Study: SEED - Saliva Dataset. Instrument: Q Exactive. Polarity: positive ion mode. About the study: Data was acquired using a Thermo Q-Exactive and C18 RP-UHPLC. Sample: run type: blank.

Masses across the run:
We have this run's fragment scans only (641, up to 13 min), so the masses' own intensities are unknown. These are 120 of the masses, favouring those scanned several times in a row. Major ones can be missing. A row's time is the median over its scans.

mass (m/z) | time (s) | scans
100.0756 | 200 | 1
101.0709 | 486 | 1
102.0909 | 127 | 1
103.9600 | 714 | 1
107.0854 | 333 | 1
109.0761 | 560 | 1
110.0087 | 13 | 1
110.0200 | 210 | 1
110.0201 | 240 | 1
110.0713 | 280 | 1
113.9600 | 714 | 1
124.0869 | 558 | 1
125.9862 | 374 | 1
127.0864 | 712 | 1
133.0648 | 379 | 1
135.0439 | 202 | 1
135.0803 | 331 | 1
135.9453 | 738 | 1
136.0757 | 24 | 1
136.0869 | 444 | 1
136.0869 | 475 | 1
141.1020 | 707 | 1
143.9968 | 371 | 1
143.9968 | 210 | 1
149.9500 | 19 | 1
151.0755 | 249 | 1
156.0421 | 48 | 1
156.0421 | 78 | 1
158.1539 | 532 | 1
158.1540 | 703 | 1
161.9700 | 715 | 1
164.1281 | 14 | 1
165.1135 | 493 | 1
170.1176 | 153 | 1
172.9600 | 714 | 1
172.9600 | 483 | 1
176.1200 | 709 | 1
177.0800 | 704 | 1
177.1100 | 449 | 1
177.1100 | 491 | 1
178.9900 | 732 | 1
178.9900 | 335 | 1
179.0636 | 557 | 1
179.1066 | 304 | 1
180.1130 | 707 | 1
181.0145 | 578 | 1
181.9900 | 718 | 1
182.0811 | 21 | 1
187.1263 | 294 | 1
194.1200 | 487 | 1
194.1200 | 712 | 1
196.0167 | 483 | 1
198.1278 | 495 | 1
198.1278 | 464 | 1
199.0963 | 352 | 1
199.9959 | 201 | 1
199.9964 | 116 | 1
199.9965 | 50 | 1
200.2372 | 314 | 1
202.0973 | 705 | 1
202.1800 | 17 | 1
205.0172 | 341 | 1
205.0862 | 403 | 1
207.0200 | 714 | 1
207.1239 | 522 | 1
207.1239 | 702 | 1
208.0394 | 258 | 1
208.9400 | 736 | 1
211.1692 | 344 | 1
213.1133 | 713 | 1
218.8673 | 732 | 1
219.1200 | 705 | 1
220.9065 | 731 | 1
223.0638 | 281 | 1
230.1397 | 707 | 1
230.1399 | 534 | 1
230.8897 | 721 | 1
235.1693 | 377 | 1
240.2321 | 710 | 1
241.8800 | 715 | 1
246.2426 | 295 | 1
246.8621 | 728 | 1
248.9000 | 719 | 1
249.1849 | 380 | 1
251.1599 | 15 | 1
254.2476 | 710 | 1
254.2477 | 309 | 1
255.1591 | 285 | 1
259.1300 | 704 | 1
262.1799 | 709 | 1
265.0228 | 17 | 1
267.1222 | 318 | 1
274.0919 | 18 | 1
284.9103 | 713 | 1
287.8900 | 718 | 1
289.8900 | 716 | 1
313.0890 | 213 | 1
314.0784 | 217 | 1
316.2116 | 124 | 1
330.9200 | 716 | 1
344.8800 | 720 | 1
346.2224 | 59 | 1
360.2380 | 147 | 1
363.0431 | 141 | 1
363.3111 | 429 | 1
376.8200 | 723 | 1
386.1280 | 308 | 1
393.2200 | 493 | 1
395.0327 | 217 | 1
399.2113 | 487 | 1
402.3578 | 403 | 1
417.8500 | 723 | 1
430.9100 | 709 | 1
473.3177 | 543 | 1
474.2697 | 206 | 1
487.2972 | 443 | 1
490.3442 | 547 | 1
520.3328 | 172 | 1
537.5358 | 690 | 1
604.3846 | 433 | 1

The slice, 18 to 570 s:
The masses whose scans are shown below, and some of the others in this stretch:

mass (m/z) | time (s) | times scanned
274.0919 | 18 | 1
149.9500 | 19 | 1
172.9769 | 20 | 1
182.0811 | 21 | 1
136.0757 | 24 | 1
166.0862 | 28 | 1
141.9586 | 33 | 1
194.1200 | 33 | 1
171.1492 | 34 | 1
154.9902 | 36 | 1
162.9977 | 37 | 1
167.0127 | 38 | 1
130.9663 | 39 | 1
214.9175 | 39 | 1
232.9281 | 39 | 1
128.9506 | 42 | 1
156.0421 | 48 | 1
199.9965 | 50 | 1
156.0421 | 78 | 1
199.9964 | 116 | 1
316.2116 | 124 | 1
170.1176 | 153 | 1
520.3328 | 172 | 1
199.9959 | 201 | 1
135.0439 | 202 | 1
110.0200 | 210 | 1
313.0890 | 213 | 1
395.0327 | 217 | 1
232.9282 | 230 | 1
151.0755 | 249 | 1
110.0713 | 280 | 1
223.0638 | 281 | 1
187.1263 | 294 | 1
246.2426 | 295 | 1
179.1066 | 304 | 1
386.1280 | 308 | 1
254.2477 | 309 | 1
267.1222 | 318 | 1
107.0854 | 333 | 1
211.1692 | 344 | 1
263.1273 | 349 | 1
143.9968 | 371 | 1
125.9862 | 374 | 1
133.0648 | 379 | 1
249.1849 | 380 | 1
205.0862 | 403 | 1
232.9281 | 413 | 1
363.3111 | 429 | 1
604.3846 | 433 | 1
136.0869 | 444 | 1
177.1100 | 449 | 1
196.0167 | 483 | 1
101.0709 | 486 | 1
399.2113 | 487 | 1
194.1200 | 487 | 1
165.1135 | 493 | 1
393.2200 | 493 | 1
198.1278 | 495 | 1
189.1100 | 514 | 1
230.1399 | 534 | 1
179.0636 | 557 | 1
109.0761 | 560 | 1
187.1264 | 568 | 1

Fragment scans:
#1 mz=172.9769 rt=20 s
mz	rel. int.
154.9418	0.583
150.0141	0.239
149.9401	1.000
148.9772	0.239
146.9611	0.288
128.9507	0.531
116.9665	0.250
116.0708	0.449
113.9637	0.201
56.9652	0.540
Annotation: Likely inorganic or metal-containing ion. (p = 0.80)

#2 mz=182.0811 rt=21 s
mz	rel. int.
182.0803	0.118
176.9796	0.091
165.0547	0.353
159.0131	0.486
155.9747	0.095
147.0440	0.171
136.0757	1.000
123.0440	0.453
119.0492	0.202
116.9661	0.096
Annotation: [M+H]+ of C9H11NO3, probably Tyrosine, NC(Cc1ccc(O)cc1)C(=O)O. (p = 0.86). Class: Carboxylic acids and derivatives.
Candidates for C9H11NO3 [M+H]+, with the chance of each: Tyrosine, NC(Cc1ccc(O)cc1)C(=O)O (86%); none of these (14%)
Annotated peaks: 119.0492: C8H7O+ (CH5NO2 lost); 123.0440: C7H7O2+ (C2H5NO lost); 136.0757: C8H10NO+ tyrosine immonium; 147.0440: C9H7O2+ (H2O + NH3 lost); 165.0547: C9H9O3+ (NH3 lost); 182.0803: C9H12NO3+ (precursor)

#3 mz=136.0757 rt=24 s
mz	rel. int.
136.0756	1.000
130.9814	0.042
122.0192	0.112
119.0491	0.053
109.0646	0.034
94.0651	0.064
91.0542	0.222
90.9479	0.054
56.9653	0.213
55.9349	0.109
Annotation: Ion formula C8H10NO+; adduct and structure open. Possibly formed in the source.

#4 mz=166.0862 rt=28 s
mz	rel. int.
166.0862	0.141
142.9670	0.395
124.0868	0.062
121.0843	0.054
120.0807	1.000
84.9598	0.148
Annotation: C9H12NO2+; most likely C9H11NO2 as [M+H]+. No structure assigned. A better scan would help confirm this. (p = 0.89).
Candidates for C9H11NO2 [M+H]+, with the chance of each: Phenylalanine, NC(Cc1ccccc1)C(=O)O (13%); none of these (87%)
Annotated peaks: 120.0807: C8H10N+ (CH2O2 lost); 166.0862: C9H12NO2+ (precursor)

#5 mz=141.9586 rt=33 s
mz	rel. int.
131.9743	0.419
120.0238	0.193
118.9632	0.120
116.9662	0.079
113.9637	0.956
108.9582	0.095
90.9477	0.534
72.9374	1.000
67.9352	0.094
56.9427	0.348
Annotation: Likely inorganic or metal-containing ion. (p = 0.80)

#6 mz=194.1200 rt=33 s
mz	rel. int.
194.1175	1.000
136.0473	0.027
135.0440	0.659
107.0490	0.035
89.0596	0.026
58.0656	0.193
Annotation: C11H16NO2+; most likely C11H15NO2 as [M+H]+. No structure assigned. (p = 0.89).
Candidates for C11H15NO2 [M+H]+, with the chance of each: Butyl 4-aminobenzoate, CCCCOC(=O)c1ccc(N)cc1 (30%); pentyl pyridine-4-carboxylate, CCCCCOC(=O)c1ccncc1 (7%); none of these (63%)
Annotated peaks: 58.0656: C3H8N+ (C8H8O2 lost); 107.0490: C7H7O+ (C4H9NO lost); 135.0440: C8H7O2+ (C3H9N lost); 194.1175: C11H16NO2+ (precursor)

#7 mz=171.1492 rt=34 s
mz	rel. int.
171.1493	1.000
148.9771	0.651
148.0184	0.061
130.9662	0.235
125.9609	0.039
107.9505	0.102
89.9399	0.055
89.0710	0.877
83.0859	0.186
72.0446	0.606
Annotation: Tentatively 3-Cyclohexyl-1,1-dimethylurea, CN(C)C(=O)NC1CCCCC1 (C9H18N2O, [M+H]+). (p = 0.59).
Candidates for C9H18N2O [M+H]+, with the chance of each: 3-Cyclohexyl-1,1-dimethylurea, CN(C)C(=O)NC1CCCCC1 (59%); none of these (41%)
Annotated peaks: 72.0446: C3H6NO+ (C6H13N lost); 83.0859: C6H11+ (C3H8N2O lost); 89.0710: C3H9N2O+ (C6H10 lost); 171.1493: C9H19N2O+ (precursor)

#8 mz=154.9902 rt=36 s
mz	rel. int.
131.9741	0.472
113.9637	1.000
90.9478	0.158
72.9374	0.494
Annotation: Likely inorganic or metal-containing ion. (p = 0.80)

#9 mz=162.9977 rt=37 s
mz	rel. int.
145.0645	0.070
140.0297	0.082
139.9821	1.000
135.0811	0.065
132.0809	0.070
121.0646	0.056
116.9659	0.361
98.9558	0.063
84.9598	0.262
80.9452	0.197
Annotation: Likely inorganic or metal-containing ion. (p = 0.80)

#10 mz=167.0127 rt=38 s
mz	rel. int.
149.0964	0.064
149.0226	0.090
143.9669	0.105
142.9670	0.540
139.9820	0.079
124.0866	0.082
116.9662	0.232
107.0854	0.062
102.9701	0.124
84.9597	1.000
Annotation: Likely inorganic or metal-containing ion. A better scan would help confirm this. (p = 0.78)

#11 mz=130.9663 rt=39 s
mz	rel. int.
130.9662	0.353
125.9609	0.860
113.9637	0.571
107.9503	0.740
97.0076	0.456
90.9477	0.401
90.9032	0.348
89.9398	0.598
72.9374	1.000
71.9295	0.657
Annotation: Reads as iron adduct ion (FeC2H5NO2+). (p = 0.97)

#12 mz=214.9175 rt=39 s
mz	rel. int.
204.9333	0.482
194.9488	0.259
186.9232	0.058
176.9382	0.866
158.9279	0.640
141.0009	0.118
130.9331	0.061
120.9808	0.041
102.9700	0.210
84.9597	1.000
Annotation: Likely inorganic or metal-containing ion. (p = 0.80)

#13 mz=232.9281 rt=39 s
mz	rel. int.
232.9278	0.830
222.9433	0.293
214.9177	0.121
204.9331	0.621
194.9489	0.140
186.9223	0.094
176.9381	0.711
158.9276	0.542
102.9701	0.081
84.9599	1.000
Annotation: Likely inorganic or metal-containing ion. (p = 0.80)

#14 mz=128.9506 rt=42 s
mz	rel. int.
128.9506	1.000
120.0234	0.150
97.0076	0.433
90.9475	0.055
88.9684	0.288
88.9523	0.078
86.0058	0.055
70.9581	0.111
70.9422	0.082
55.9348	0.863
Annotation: Likely inorganic or metal-containing ion. (p = 0.80)

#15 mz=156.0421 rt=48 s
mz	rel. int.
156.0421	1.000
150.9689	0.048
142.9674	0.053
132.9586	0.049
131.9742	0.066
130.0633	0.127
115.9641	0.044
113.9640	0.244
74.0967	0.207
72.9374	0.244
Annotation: Ion formula probably C8H7NNaO+. Another ion of the same compound would help confirm this.

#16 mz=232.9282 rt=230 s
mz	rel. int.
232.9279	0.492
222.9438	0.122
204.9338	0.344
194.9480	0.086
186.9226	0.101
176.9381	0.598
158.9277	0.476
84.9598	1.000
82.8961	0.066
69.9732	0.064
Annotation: Likely inorganic or metal-containing ion. (p = 0.80)

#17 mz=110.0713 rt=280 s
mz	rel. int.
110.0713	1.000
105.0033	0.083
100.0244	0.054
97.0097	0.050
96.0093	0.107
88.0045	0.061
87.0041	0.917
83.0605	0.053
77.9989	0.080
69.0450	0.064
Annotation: C5H8N3+; most likely C5H7N3 as [M+H]+. No structure assigned.

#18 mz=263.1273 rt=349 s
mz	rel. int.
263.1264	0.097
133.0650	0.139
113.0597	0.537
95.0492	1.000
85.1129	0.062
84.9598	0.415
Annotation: Ion formula C15H19O4+; adduct and structure open. (p = 0.97).
Candidates for C15H18O4 [M+H]+, with the chance of each: ethyl 2-oxo-1-phenoxycyclohexane-1-carboxylate, CCOC(=O)C1(Oc2ccccc2)CCCCC1=O (14%); none of these (86%)
Annotated peaks: 95.0492: C6H7O+ (C9H12O3 lost); 113.0597: C6H9O2+ (C9H10O2 lost); 133.0650: C9H9O+ (C6H10O3 lost); 263.1264: C15H19O4+ (precursor)

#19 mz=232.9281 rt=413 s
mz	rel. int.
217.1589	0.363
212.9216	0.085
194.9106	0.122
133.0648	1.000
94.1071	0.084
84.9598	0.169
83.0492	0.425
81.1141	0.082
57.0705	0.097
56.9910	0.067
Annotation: No confident match or formula.

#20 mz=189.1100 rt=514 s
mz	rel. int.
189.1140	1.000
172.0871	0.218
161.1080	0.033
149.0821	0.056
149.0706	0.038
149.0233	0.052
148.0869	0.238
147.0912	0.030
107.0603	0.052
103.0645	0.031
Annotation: By mass alone: 107.0603 C6H7N2+.

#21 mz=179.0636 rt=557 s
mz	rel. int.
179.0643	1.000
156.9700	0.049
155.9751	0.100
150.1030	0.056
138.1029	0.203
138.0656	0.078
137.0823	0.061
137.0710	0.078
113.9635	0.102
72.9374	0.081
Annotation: No confident match or formula.

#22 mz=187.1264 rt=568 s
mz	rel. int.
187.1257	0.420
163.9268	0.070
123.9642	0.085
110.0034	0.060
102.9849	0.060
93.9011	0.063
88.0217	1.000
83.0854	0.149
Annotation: C9H19N2S+; most likely C9H18N2S as [M+H]+. No structure assigned. (p = 0.74).
Candidates for C9H18N2S [M+H]+, with the chance of each: CSCC(N)=NC1CCCCC1 (in silico) (4%); 3-butyl-2,3,6,7-tetrahydro-1,4-thiazepin-5-amine, CCCCC1CSCCC(N)=N1 (4%); 3-(2-methylpropyl)-2,3,6,7-tetrahydro-1,4-thiazepin-5-amine, CC(C)CC1CSCCC(N)=N1 (4%); none of these (88%)
Annotated peaks: 83.0854: C6H11+ (C3H8N2S lost); 88.0217: C3H6NS+ (C6H13N lost); 187.1257: C9H19N2S+ (precursor)

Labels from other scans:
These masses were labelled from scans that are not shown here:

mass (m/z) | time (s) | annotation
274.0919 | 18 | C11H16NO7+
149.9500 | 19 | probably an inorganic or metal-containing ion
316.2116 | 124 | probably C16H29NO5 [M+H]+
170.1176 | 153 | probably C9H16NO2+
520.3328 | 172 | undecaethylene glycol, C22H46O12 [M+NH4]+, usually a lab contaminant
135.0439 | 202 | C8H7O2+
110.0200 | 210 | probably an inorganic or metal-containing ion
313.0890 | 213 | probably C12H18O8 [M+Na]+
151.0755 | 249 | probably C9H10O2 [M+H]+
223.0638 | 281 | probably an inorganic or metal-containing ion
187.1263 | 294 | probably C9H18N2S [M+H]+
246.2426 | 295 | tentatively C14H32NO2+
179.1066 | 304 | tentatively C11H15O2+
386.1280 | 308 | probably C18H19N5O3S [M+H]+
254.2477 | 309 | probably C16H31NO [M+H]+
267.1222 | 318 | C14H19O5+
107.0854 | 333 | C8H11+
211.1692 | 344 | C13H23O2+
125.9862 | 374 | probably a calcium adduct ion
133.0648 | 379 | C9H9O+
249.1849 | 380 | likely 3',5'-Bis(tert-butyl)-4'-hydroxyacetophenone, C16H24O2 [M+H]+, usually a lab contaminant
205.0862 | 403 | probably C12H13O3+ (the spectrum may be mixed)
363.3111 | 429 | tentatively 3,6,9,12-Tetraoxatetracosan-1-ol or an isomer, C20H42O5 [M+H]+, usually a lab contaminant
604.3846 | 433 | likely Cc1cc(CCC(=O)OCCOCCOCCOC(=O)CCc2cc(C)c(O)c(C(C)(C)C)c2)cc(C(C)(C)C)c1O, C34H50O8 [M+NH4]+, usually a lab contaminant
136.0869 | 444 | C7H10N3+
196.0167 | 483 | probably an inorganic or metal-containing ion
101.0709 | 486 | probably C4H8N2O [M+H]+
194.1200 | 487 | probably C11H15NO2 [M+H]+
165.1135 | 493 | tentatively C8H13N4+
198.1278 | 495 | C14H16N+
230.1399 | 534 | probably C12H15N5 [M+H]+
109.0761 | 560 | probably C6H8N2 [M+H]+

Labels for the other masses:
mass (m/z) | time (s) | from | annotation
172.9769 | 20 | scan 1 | probably an inorganic or metal-containing ion
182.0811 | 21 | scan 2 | likely Tyrosine, C9H11NO3 [M+H]+
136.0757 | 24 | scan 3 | probably C8H10NO+
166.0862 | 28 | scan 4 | probably C9H11NO2 [M+H]+
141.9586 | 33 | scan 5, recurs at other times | probably an inorganic or metal-containing ion (perhaps background, or a peak's tail)
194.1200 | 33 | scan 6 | probably C11H15NO2 [M+H]+
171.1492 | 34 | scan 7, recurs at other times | tentatively 3-Cyclohexyl-1,1-dimethylurea, C9H18N2O [M+H]+ (perhaps background, or a peak's tail)
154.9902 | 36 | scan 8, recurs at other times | probably an inorganic or metal-containing ion (perhaps background, or a peak's tail)
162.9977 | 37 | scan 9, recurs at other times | probably an inorganic or metal-containing ion (perhaps background, or a peak's tail)
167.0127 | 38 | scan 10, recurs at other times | probably an inorganic or metal-containing ion (perhaps background, or a peak's tail)
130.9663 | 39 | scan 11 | probably an iron adduct ion
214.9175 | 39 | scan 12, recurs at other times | probably an inorganic or metal-containing ion (perhaps background, or a peak's tail)
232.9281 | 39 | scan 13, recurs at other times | probably an inorganic or metal-containing ion (perhaps background, or a peak's tail)
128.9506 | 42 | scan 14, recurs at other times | probably an inorganic or metal-containing ion (perhaps background, or a peak's tail)
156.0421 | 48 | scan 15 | tentatively C8H7NNaO+
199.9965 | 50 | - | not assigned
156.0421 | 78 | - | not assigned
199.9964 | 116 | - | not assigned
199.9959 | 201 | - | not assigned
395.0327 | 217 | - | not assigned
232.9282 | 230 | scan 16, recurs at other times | probably an inorganic or metal-containing ion (perhaps background, or a peak's tail)
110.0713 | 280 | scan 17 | probably C5H7N3 [M+H]+
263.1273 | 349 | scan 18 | C15H19O4+
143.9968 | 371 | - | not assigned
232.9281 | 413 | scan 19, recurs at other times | not assigned (perhaps background, or a peak's tail)
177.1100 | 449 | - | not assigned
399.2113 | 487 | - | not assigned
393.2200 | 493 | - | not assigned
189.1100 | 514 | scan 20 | not assigned
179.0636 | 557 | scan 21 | not assigned
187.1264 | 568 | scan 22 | probably C9H18N2S [M+H]+